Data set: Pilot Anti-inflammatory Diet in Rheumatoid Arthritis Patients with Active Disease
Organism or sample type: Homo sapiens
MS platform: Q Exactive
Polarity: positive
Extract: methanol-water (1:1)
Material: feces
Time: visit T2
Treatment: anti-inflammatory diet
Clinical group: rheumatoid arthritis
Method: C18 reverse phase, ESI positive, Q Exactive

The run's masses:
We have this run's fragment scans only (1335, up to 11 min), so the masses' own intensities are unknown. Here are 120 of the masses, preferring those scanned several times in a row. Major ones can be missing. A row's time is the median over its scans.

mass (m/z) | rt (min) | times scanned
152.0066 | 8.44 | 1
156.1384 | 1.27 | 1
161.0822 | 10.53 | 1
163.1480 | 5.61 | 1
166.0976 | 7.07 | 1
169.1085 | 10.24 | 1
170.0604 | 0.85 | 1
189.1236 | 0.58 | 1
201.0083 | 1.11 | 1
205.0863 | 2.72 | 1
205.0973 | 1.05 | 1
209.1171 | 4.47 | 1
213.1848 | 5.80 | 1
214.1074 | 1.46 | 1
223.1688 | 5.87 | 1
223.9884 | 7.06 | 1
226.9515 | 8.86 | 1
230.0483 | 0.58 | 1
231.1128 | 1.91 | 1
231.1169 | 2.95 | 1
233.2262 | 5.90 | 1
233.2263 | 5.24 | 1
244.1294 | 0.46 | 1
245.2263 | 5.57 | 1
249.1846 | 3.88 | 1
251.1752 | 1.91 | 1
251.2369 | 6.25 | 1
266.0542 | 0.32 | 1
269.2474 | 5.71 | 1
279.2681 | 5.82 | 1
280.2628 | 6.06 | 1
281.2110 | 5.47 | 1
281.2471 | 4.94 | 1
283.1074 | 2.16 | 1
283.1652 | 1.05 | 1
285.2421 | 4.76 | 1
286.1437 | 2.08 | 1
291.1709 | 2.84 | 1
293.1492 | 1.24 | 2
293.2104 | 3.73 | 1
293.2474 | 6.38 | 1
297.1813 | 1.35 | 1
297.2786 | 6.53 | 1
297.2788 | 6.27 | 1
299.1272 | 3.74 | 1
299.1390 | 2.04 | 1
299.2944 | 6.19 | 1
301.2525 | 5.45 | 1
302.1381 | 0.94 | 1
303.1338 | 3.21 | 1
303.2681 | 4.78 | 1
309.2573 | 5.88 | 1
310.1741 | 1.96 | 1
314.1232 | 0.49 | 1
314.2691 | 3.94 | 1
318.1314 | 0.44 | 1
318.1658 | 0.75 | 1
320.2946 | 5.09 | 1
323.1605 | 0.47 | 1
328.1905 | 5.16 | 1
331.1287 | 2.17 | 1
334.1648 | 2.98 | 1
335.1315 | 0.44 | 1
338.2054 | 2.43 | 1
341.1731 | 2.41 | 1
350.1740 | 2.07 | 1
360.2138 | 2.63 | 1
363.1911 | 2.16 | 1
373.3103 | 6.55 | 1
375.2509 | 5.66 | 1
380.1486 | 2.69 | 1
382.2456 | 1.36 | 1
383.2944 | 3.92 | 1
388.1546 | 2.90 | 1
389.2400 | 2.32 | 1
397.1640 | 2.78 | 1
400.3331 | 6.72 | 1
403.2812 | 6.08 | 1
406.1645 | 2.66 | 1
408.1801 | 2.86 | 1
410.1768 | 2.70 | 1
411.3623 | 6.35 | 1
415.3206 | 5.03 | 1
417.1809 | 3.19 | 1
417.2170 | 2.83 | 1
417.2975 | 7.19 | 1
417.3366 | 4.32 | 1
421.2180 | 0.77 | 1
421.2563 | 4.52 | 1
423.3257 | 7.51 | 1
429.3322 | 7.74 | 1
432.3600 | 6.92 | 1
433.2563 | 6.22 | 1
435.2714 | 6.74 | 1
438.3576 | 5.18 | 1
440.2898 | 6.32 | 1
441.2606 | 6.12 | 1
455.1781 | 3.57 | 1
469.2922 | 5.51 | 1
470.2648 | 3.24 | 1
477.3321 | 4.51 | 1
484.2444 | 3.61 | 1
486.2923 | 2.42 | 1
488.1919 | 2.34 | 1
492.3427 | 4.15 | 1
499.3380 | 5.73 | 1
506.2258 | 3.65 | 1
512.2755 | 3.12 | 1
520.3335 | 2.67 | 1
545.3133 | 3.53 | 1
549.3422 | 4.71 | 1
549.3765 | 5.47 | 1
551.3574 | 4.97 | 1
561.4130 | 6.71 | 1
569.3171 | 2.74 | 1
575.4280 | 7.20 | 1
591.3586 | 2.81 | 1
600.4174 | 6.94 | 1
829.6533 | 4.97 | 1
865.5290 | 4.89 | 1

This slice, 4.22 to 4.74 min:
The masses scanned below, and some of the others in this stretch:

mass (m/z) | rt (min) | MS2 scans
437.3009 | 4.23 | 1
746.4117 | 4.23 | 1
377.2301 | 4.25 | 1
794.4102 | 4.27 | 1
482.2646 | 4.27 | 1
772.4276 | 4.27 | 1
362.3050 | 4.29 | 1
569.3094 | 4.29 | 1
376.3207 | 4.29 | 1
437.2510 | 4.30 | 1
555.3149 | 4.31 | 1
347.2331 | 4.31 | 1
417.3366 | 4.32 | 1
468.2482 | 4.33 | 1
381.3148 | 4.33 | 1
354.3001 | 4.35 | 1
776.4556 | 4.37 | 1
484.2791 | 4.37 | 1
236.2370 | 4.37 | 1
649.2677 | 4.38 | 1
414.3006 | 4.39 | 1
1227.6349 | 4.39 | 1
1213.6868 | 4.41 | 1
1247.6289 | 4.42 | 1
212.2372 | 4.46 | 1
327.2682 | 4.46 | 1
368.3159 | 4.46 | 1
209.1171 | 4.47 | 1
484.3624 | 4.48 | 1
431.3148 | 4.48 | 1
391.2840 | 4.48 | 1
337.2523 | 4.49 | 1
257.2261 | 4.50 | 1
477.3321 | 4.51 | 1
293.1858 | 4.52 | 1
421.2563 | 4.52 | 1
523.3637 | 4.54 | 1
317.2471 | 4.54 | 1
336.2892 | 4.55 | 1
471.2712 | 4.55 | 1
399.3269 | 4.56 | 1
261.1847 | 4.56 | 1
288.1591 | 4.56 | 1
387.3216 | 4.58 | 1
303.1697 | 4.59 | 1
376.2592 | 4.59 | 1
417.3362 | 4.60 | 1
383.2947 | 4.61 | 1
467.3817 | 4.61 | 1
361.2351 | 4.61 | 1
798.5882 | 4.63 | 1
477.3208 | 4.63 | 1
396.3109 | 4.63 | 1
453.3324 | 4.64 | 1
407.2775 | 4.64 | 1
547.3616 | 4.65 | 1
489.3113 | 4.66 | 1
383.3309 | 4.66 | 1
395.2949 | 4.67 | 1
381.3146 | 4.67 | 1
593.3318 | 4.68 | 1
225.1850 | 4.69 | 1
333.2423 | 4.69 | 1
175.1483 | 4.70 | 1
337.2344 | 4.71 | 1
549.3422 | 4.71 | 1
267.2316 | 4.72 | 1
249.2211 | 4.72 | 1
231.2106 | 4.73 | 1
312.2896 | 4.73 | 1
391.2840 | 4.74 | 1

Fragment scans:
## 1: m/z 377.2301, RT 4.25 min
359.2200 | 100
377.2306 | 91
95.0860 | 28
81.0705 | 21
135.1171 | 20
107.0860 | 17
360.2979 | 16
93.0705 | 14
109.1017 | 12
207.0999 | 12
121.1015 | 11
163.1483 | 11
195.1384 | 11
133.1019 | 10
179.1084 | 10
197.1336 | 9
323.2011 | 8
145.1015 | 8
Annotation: Best ion formula, uncertain: C20H34NaO5+. Confidence 0.88.
Ranked candidates for C20H34O5 [M+Na]+: dinoprost, CCCCCC(O)C=CC1C(O)CC(O)C1CC=CCCCC(=O)O (0.10) | 13,14-dihydro-15-keto-PGF2alpha (LMFA03010027), CCCCCC(=O)CCC1C(O)CC(O)C1CC=CCCCC(=O)O (0.03) | none of these (0.87)
Fragment ions: 81.0705 C6H9+ | 93.0705 C7H9+ | 95.0860 C7H11+ | 107.0860 C8H11+ | 109.1017 C8H13+ | 121.1015 C9H13+ | 133.1019 C10H13+ | 135.1171 C10H15+ | 145.1015 C11H13+ | 163.1483 C12H19+ | 195.1384 C12H19O2+ | 197.1336 C15H17+ | 207.0999 C10H16NaO3+ | 359.2200 C20H32NaO4+ (loss of H2O) | 377.2306 C20H34NaO5+ precursor

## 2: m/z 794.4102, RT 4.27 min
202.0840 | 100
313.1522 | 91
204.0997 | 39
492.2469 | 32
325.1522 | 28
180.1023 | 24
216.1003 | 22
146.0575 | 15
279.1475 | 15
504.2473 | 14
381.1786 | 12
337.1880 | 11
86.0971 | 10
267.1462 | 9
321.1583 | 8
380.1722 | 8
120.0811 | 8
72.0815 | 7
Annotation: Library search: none. No formula scored well. Low-mass fragments fit 120.0811 C8H10N+, 86.0971 C5H12N+, 72.0815 C4H10N+.

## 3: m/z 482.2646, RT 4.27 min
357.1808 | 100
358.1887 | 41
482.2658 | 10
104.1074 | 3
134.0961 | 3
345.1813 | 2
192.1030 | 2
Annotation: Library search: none. Candidate ion formulas, none certain: C27H36N3O5+, score 0.50.

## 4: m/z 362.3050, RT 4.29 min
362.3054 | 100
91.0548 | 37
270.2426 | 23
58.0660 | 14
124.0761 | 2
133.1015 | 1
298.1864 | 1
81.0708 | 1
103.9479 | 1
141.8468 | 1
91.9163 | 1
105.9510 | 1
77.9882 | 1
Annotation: [M]+ of C23H40NO2; probably C[N+](C)(CCCCCCCCCCCCCC(=O)O)Cc1ccccc1 or a near isomer. Confidence 0.76.
Fragment ions: 58.0660 C3H8N+ | 91.0548 C7H7+ | 124.0761 C7H10NO+ | 270.2426 C16H32NO2+ (loss of C7H8) | 362.3054 C23H40NO2+ precursor

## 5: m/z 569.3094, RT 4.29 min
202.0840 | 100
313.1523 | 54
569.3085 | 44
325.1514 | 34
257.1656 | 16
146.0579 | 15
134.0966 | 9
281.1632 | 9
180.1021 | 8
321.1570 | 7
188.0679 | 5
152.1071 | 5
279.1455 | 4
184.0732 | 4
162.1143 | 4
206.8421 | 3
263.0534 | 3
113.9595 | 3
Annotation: Best ion formula, uncertain: C32H42N4NaO4+. Confidence 0.66.
Fragment ions: 134.0966 C9H12N+ | 146.0579 C7H9NNaO+ | 152.1071 C9H14NO+ | 180.1021 C10H14NO2+ | 202.0840 C10H13NNaO2+ | 257.1656 C16H21N2O+ | 279.1455 C13H19N4O3+ | 281.1632 C16H22N2NaO+ | 313.1523 C16H22N2NaO3+ | 569.3085 C32H42N4NaO4+ precursor

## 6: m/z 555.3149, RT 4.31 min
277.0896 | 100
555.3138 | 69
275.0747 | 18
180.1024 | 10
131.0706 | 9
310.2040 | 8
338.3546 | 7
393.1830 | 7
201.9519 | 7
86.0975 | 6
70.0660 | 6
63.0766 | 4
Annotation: Best ion formula, uncertain: C27H48NaO10+. This scan alone may not settle the call. Confidence 0.52.
Fragment ions: 131.0706 C6H11O3+ | 275.0747 C9H16NaO8+ | 277.0896 C9H18NaO8+ | 555.3138 C27H48NaO10+ precursor

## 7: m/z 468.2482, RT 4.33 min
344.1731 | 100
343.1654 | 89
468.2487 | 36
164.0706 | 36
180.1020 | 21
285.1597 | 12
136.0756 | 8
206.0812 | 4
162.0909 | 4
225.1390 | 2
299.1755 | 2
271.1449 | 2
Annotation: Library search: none. Candidate ion formulas, none certain: C26H34N3O5+, score 0.14.

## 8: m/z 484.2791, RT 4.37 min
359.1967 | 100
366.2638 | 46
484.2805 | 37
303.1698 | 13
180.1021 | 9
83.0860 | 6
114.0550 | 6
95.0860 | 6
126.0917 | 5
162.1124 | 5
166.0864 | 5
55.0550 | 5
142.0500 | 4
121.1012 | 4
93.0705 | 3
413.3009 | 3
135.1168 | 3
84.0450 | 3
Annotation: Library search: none. No formula scored well. Low-mass fragments fit 126.0917 C7H12NO+, 114.0550 C5H8NO2+, 95.0860 C7H11+, 83.0860 C6H11+.

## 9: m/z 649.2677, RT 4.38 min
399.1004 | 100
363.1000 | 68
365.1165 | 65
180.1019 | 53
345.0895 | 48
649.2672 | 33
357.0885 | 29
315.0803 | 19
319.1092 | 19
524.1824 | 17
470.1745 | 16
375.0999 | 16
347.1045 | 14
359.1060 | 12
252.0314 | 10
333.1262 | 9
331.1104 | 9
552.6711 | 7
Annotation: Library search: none. Candidate ion formulas, none certain: C40H38N2NaO5+, score 0.15.

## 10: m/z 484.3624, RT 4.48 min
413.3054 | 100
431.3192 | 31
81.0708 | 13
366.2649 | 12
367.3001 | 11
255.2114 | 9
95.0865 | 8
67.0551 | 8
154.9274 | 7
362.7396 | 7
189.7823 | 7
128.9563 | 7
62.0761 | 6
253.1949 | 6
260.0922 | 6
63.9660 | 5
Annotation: Ion C27H50NO6+, likely [M+NH4]+ of C27H46O6; structure open. Confidence 0.89. Class: Steroids and steroid derivatives.
Ranked candidates for C27H46O6 [M+NH4]+: CC(CCC(O)C(C)C(=O)O)C1CCC2C3C(O)CC4CC(O)CCC4(C)C3CC(O)C12C (0.13) | CC(CC(O)CC(C)C1CCC2C3C(O)CC4CC(O)CCC4(C)C3CC(O)C12C)C(=O)O (0.10) | CC(CCCC(C)C1CCC2C3C(O)C(O)C4CC(O)CCC4(C)C3CC(O)C12C)C(=O)O (0.06) | CC(CCCC(CO)C(=O)O)C1CCC2C3C(O)CC4CC(O)CCC4(C)C3CC(O)C12C (0.06) | CC(CCCC(C)C1CCC2C3C(O)CC4CC(O)C(O)CC4(C)C3CC(O)C12C)C(=O)O (0.04) | none of these (0.61)
Fragment ions: 67.0551 C5H7+ | 81.0708 C6H9+ | 95.0865 C7H11+ | 253.1949 C19H25+ | 255.2114 C19H27+ | 366.2649 C21H36NO4+ | 367.3001 C26H39O+ | 413.3054 C27H41O3+

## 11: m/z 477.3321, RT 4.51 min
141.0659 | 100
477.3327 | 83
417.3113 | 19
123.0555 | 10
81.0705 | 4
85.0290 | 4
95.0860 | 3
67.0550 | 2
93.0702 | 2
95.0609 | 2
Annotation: Best ion formula, uncertain: C27H45N2O5+. Confidence 0.81.
Fragment ions: 81.0705 C6H9+ | 123.0555 C6H7N2O+ | 141.0659 C6H9N2O2+ | 417.3113 C25H41N2O3+ (loss of C2H4O2) | 477.3327 C27H45N2O5+ precursor

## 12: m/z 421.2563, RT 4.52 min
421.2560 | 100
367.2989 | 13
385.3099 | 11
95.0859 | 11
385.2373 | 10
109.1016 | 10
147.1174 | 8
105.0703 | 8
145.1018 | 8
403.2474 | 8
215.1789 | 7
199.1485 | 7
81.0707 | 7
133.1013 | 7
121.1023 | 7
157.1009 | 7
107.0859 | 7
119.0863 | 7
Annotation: Best ion formula, uncertain: C22H38NaO6+. Confidence 0.53.
Fragment ions: 81.0707 C6H9+ | 95.0859 C7H11+ | 105.0703 C8H9+ | 107.0859 C8H11+ | 109.1016 C8H13+ | 119.0863 C9H11+ | 121.1023 C9H13+ | 133.1013 C10H13+ | 145.1018 C11H13+ | 147.1174 C11H15+ | 157.1009 C12H13+ | 199.1485 C15H19+ | 403.2474 C22H36NaO5+ (loss of H2O) | 421.2560 C22H38NaO6+ precursor

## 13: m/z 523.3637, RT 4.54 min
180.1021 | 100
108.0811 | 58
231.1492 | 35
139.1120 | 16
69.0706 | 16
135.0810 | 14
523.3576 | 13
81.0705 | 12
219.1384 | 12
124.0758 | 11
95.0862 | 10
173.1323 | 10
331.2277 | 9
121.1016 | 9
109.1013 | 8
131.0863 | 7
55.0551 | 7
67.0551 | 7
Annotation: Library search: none. Candidate ion formulas, none certain: C31H47N4O3+, score 0.09. Low-mass fragments fit 173.1323 C13H17+, 139.1120 C9H15O+, 135.0810 C9H11O+, 131.0863 C10H11+, 124.0758 C7H10NO+, 121.1016 C9H13+, 109.1013 C8H13+, 108.0811 C7H10N+, 95.0862 C7H11+, 81.0705 C6H9+, 69.0706 C5H9+.

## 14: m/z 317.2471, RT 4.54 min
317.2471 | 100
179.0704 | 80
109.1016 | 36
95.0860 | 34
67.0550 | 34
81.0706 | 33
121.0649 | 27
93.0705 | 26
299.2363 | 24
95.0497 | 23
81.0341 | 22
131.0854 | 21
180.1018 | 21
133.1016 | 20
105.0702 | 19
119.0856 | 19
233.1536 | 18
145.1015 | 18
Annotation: Ion formula C21H33O2+; adduct and structure open. Confidence 0.99.
Fragment ions: 67.0550 C5H7+ | 81.0341 C5H5O+ | 81.0706 C6H9+ | 93.0705 C7H9+ | 95.0497 C6H7O+ | 95.0860 C7H11+ | 105.0702 C8H9+ | 109.1016 C8H13+ | 119.0856 C9H11+ | 121.0649 C8H9O+ | 131.0854 C10H11+ | 133.1016 C10H13+ | 145.1015 C11H13+ | 233.1536 C15H21O2+ (loss of C6H12) | 317.2471 C21H33O2+ precursor

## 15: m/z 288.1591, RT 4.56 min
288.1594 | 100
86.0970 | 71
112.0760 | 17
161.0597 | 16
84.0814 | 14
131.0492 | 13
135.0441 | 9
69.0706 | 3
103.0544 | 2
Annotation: [M+H]+ of C17H21NO3; a weak lead is Piperanine, O=C(C=CCCc1ccc2c(c1)OCO2)N1CCCCC1 or something close to it. Confidence 0.62.
Fragment ions: 69.0706 C5H9+ | 84.0814 C5H10N+ | 86.0970 C5H12N+ | 112.0760 C6H10NO+ | 131.0492 C9H7O+ | 135.0441 C8H7O2+ | 161.0597 C10H9O2+ | 288.1594 C17H22NO3+ precursor

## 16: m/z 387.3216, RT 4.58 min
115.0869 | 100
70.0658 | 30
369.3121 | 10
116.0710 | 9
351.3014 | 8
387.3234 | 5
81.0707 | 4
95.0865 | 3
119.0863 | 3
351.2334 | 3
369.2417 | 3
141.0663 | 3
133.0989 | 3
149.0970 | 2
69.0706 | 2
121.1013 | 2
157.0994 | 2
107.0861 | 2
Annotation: [M+H]+ of C21H42N2O4; a weak lead is 3-hydroxyhexadecanoyl ornithine, CCCCCCCCCCCCCC(O)CC(=O)NC(CCCN)C(=O)O or something close to it. Confidence 0.55.
Fragment ions: 70.0658 C4H8N+ | 115.0869 C5H11N2O+ | 116.0710 C5H10NO2+ | 351.3014 C21H39N2O2+ (loss of 2 H2O) | 369.3121 C21H41N2O3+ (loss of H2O) | 387.3234 C21H43N2O4+ precursor

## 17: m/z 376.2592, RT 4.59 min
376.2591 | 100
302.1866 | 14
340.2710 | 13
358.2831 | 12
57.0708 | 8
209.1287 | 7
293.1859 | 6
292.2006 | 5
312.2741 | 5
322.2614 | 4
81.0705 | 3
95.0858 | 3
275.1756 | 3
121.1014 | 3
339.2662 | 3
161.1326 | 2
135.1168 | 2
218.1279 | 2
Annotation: Tentatively CC(C)(C)C(=O)Nc1cc(NC(=O)C(C)(C)C)cc(NC(=O)C(C)(C)C)c1 (C21H33N3O3, [M+H]+). Confidence 0.55.
Ranked candidates for C21H33N3O3 [M+H]+: CC(C)(C)C(=O)Nc1cc(NC(=O)C(C)(C)C)cc(NC(=O)C(C)(C)C)c1 (0.55) | none of these (0.45)
Fragment ions: 57.0708 C4H9+ | 81.0705 C6H9+ | 95.0858 C7H11+ | 121.1014 C9H13+ | 135.1168 C10H15+ | 161.1326 C12H17+ | 209.1287 C11H17N2O2+ | 275.1756 C16H23N2O2+ | 293.1859 C16H25N2O3+ (loss of C5H9N) | 302.1866 C17H24N3O2+ (loss of C4H10O) | 322.2614 C19H34N2O2+• | 376.2591 C21H34N3O3+ precursor

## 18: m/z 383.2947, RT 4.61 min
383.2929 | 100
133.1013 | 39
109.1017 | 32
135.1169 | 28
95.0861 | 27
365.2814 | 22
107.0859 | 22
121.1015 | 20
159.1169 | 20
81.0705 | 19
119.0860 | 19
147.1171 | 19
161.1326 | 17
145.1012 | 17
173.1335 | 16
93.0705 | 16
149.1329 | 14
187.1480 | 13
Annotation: Level 3: related to the [M+H-2H2O]+ ion of Lithocholic acid, CC(CCC(=O)O)C1CCC2C3CCC4CC(O)CCC4(C)C3CCC12C, with +C2H2O (+42.0106 Da). Ion formula C26H39O2+. The formula is firmer than the structure.
Fragment ions: 81.0705 C6H9+ | 93.0705 C7H9+ | 95.0861 C7H11+ | 107.0859 C8H11+ | 109.1017 C8H13+ | 119.0860 C9H11+ | 121.1015 C9H13+ | 133.1013 C10H13+ | 135.1169 C10H15+ | 145.1012 C11H13+ | 147.1171 C11H15+ | 149.1329 C11H17+ | 159.1169 C12H15+ | 161.1326 C12H17+ | 173.1335 C13H17+ | 187.1480 C14H19+ | 383.2929 C26H39O2+ precursor

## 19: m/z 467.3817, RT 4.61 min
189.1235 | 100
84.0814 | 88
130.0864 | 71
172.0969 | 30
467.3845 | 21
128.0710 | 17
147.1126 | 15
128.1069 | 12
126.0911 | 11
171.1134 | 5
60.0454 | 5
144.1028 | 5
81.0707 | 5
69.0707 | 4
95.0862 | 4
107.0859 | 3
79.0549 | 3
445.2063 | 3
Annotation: Ion C27H51N2O4+, likely [M+H]+ of C27H50N2O4; structure open. Confidence 0.90. Class: Carboxylic acids and derivatives.
Fragment ions: 60.0454 C2H6NO+ | 69.0707 C5H9+ | 81.0707 C6H9+ | 84.0814 C5H10N+ | 126.0911 C7H12NO+ | 128.0710 C6H10NO2+ | 128.1069 C7H14NO+ | 130.0864 C6H12NO2+ | 144.1028 C7H14NO2+ | 147.1126 C6H15N2O2+ | 171.1134 C8H15N2O2+ | 172.0969 C8H14NO3+ | 189.1235 C8H17N2O3+ | 467.3845 C27H51N2O4+ precursor

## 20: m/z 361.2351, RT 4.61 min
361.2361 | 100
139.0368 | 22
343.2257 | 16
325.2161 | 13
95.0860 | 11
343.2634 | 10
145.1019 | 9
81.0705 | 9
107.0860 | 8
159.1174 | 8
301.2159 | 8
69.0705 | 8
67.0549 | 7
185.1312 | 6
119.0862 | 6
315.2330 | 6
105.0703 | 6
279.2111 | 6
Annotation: Best ion formula, uncertain: C20H34NaO4+. Confidence 0.87.
Fragment ions: 67.0549 C5H7+ | 69.0705 C5H9+ | 81.0705 C6H9+ | 95.0860 C7H11+ | 105.0703 C8H9+ | 107.0860 C8H11+ | 119.0862 C9H11+ | 139.0368 C5H8NaO3+ | 145.1019 C11H13+ | 159.1174 C12H15+ | 301.2159 C20H29O2+ | 343.2257 C20H32NaO3+ (loss of H2O) | 361.2361 C20H34NaO4+ precursor

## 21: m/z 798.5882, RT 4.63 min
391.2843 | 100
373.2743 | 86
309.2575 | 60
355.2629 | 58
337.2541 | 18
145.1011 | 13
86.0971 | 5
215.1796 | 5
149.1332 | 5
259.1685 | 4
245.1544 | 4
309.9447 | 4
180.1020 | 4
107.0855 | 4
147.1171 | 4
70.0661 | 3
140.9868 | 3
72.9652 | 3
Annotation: [2M+NH4]+ of C24H38O4; probably 12-Ketolithocholic acid, CC(CCC(=O)O)C1CCC2C3CCC4CC(O)CCC4(C)C3CC(=O)C12C or a near isomer. Confidence 0.73. Class: Steroids and steroid derivatives. Another ion of the same compound would help confirm this.
Fragment ions: 86.0971 C5H12N+ | 145.1011 C11H13+ | 149.1332 C11H17+ | 215.1796 C16H23+ | 245.1544 C16H21O2+ | 309.2575 C23H33+ | 337.2541 C24H33O+ | 355.2629 C24H35O2+ | 373.2743 C24H37O3+ | 391.2843 C24H39O4+

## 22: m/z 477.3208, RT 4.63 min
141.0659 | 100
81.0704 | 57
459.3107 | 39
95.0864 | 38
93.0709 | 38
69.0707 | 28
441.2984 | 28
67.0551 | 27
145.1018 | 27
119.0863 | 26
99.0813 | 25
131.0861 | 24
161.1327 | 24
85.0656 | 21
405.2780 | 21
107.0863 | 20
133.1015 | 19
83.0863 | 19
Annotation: Best ion formula, uncertain: C28H45O6+. Confidence 0.88.
Ranked candidates for C28H44O6 [M+H]+: C=C(CC(O)C(C)(O)C1CCC2(O)C3=CC(=O)C4CC(O)C(O)CC4(C)C3CCC12C)C(C)C (0.07) | CC=CC1OC(C(O)C=CC=C(C)CC(C)C=C(C)C=CC(O)CCCC(=O)O)CC(O)C1C (0.05) | none of these (0.88)
Fragment ions: 67.0551 C5H7+ | 69.0707 C5H9+ | 81.0704 C6H9+ | 83.0863 C6H11+ | 85.0656 C5H9O+ | 93.0709 C7H9+ | 95.0864 C7H11+ | 99.0813 C6H11O+ | 107.0863 C8H11+ | 119.0863 C9H11+ | 131.0861 C10H11+ | 133.1015 C10H13+ | 145.1018 C11H13+ | 161.1327 C12H17+ | 405.2780 C28H37O2+ | 459.3107 C28H43O5+ (loss of H2O)

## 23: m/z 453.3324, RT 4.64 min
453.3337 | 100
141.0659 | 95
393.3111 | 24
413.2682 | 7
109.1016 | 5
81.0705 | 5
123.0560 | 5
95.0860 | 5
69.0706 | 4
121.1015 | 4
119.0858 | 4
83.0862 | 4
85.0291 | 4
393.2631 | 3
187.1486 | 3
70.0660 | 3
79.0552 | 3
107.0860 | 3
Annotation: Formula only (level 4): C25H44N2O5, [M+H]+.
Fragment ions: 69.0706 C5H9+ | 81.0705 C6H9+ | 95.0860 C7H11+ | 109.1016 C8H13+ | 121.1015 C9H13+ | 123.0560 C6H7N2O+ | 141.0659 C6H9N2O2+ | 393.3111 C23H41N2O3+ (loss of C2H4O2) | 453.3337 C25H45N2O5+ precursor

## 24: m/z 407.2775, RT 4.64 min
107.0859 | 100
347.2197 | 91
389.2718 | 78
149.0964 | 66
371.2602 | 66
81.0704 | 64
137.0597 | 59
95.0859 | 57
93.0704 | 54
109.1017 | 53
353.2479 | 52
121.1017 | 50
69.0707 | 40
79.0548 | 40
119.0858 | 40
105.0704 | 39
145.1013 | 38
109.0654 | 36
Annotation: Best ion formula, uncertain: C24H39O5+. Confidence 0.55.
Fragment ions: 69.0707 C5H9+ | 79.0548 C6H7+ | 81.0704 C6H9+ | 93.0704 C7H9+ | 95.0859 C7H11+ | 105.0704 C8H9+ | 107.0859 C8H11+ | 109.0654 C7H9O+ | 109.1017 C8H13+ | 119.0858 C9H11+ | 121.1017 C9H13+ | 137.0597 C8H9O2+ | 145.1013 C11H13+ | 149.0964 C10H13O+ | 353.2479 C24H33O2+ (loss of 3 H2O) | 371.2602 C24H35O3+ (loss of 2 H2O)

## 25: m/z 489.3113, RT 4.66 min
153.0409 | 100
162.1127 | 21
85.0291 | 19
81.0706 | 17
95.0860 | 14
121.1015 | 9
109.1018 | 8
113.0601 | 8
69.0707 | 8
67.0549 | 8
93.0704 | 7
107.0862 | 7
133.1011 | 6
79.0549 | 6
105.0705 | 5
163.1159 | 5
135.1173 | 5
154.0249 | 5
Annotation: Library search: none. No formula scored well. Low-mass fragments fit 162.1127 C7H16NO3+, 133.1011 C10H13+, 121.1015 C9H13+, 113.0601 C6H9O2+, 109.1018 C8H13+, 107.0862 C8H11+, 105.0705 C8H9+, 95.0860 C7H11+, 93.0704 C7H9+, 85.0291 C4H5O2+, 81.0706 C6H9+, 79.0549 C6H7+, 69.0707 C5H9+, 67.0549 C5H7+.

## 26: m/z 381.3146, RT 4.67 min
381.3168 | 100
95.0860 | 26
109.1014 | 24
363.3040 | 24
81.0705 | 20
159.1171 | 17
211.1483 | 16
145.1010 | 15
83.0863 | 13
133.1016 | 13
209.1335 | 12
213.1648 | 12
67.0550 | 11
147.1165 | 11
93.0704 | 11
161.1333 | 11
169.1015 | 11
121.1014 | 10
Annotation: Best ion formula, uncertain: C27H41O+. Confidence 0.80.
Fragment ions: 67.0550 C5H7+ | 81.0705 C6H9+ | 83.0863 C6H11+ | 93.0704 C7H9+ | 95.0860 C7H11+ | 109.1014 C8H13+ | 121.1014 C9H13+ | 133.1016 C10H13+ | 145.1010 C11H13+ | 147.1165 C11H15+ | 159.1171 C12H15+ | 161.1333 C12H17+ | 169.1015 C13H13+ | 209.1335 C16H17+ | 211.1483 C16H19+ | 213.1648 C16H21+ | 363.3040 C27H39+ (loss of H2O) | 381.3168 C27H41O+ precursor

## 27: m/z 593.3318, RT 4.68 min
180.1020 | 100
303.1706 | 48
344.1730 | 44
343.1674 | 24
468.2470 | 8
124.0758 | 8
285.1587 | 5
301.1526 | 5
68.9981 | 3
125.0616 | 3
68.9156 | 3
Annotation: Tentatively Urobilinogen, CCC1=C(C)C(Cc2[nH]c(Cc3[nH]c(CC4NC(=O)C(C)=C4CC)c(C)c3CCC(=O)O)c(CCC(=O)O)c2C)NC1=O (C33H44N4O6, [M+H]+). Confidence 0.69.
Ranked candidates for C33H44N4O6 [M+H]+: Urobilinogen, CCC1=C(C)C(Cc2[nH]c(Cc3[nH]c(CC4NC(=O)C(C)=C4CC)c(C)c3CCC(=O)O)c(CCC(=O)O)c2C)NC1=O (0.69) | CCC1=C(C)C(Cc2[nH]c(Cc3[nH]c(CC4NC(=O)C(CC)=C4C)c(C)c3CCC(=O)O)c(CCC(=O)O)c2C)NC1=O (0.06) | none of these (0.25)
Fragment ions: 124.0758 C7H10NO+ | 180.1020 C10H14NO2+ | 303.1706 C17H23N2O3+ | 343.1674 C19H23N2O4+ | 344.1730 C19H24N2O4+•

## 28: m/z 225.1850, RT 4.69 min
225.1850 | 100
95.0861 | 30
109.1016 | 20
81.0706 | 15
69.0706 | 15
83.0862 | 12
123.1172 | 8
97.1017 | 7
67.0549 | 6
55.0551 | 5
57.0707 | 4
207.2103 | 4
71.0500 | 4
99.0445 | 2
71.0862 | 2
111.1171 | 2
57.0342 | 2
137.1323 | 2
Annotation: Ion formula C14H25O2+; adduct and structure open. Confidence 1.00.
Fragment ions: 55.0551 C4H7+ | 57.0342 C3H5O+ | 57.0707 C4H9+ | 67.0549 C5H7+ | 69.0706 C5H9+ | 71.0500 C4H7O+ | 71.0862 C5H11+ | 81.0706 C6H9+ | 83.0862 C6H11+ | 95.0861 C7H11+ | 97.1017 C7H13+ | 99.0445 C5H7O2+ | 109.1016 C8H13+ | 111.1171 C8H15+ | 123.1172 C9H15+ | 137.1323 C10H17+ (loss of C4H8O2) | 225.1850 C14H25O2+ precursor

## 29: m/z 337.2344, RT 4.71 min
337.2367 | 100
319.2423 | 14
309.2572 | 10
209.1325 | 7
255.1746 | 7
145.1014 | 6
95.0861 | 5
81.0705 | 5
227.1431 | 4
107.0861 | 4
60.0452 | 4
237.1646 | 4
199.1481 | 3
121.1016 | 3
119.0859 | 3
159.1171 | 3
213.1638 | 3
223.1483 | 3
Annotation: Best ion formula, uncertain: C18H34NaO4+. The call may need more than this one scan. Confidence 0.69.
Fragment ions: 81.0705 C6H9+ | 95.0861 C7H11+ | 107.0861 C8H11+ | 119.0859 C9H11+ | 121.1016 C9H13+ | 145.1014 C11H13+ | 159.1171 C12H15+ | 199.1481 C15H19+ | 213.1638 C16H21+ | 337.2367 C18H34NaO4+ precursor

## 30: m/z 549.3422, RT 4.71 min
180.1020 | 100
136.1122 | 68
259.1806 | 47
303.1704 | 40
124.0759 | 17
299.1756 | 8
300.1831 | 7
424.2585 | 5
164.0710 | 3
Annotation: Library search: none. No formula scored well. Low-mass fragments fit 136.1122 C9H14N+, 124.0759 C7H10NO+.

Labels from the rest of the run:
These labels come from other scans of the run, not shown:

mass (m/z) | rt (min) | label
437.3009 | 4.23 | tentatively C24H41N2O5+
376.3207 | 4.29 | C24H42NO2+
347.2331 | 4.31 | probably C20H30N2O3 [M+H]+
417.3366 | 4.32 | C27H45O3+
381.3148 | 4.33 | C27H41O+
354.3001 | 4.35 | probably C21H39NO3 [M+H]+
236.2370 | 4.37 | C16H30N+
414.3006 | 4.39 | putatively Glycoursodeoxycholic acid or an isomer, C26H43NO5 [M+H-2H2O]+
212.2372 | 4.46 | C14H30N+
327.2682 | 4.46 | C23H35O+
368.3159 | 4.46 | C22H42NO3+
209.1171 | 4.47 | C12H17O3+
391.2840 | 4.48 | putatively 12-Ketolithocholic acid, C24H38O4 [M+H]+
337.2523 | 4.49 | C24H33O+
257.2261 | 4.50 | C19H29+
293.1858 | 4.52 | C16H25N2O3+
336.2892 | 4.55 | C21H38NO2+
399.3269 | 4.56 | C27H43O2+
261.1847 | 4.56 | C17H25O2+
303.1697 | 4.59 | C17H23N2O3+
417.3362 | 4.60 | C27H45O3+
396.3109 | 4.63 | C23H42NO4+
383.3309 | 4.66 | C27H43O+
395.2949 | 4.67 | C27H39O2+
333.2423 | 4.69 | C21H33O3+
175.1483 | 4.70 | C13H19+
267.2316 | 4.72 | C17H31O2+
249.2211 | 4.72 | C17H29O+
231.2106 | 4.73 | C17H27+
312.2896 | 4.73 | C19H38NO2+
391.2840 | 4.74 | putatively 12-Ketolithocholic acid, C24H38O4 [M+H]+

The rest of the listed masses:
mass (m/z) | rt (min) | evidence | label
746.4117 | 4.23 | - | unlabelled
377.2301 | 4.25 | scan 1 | tentatively C20H34NaO5+
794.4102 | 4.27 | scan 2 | unlabelled
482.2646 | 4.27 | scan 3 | unlabelled
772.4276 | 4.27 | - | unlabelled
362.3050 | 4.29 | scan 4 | likely C[N+](C)(CCCCCCCCCCCCCC(=O)O)Cc1ccccc1 or an isomer, C23H40NO2 [M]+
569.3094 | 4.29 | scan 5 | tentatively C32H42N4NaO4+
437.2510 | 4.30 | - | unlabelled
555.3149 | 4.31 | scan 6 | tentatively C27H48NaO10+
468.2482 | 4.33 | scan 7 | unlabelled
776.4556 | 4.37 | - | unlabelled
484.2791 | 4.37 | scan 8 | unlabelled
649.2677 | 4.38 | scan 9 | unlabelled
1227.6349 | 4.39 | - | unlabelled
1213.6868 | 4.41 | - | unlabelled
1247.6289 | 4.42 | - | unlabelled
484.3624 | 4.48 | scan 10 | probably C27H46O6 [M+NH4]+
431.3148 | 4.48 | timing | probably [M+H-2H2O]+ of the molecule that gives 484.3624 (C27H46O6)
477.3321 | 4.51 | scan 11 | tentatively C27H45N2O5+
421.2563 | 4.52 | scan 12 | tentatively C22H38NaO6+
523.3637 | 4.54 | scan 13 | unlabelled
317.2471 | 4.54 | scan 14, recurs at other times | C21H33O2+ (perhaps background, or a peak's tail)
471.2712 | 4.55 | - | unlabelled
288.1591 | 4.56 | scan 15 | tentatively Piperanine or an isomer, C17H21NO3 [M+H]+
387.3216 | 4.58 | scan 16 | tentatively 3-hydroxyhexadecanoyl ornithine or an isomer, C21H42N2O4 [M+H]+
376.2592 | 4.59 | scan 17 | tentatively CC(C)(C)C(=O)Nc1cc(NC(=O)C(C)(C)C)cc(NC(=O)C(C)(C)C)c1, C21H33N3O3 [M+H]+, usually a lab contaminant
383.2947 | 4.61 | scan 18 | C26H39O2+
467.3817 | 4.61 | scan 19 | probably C27H50N2O4 [M+H]+
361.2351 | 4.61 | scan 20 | tentatively C20H34NaO4+
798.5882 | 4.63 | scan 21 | likely 12-Ketolithocholic acid or an isomer, C24H38O4 [2M+NH4]+
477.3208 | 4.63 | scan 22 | tentatively C28H45O6+
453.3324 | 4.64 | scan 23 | probably C25H44N2O5 [M+H]+
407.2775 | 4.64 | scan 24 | tentatively C24H39O5+
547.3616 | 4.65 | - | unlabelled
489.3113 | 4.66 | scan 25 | unlabelled
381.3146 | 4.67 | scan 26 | tentatively C27H41O+
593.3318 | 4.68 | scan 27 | tentatively Urobilinogen, C33H44N4O6 [M+H]+
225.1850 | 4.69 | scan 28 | C14H25O2+
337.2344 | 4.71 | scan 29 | tentatively C18H34NaO4+
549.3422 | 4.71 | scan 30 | unlabelled

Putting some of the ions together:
- At 4.48 min, 2 masses probably come from one molecule, C27H46O6: 484.3624 [M+NH4]+ and 431.3148 [M+H-2H2O]+.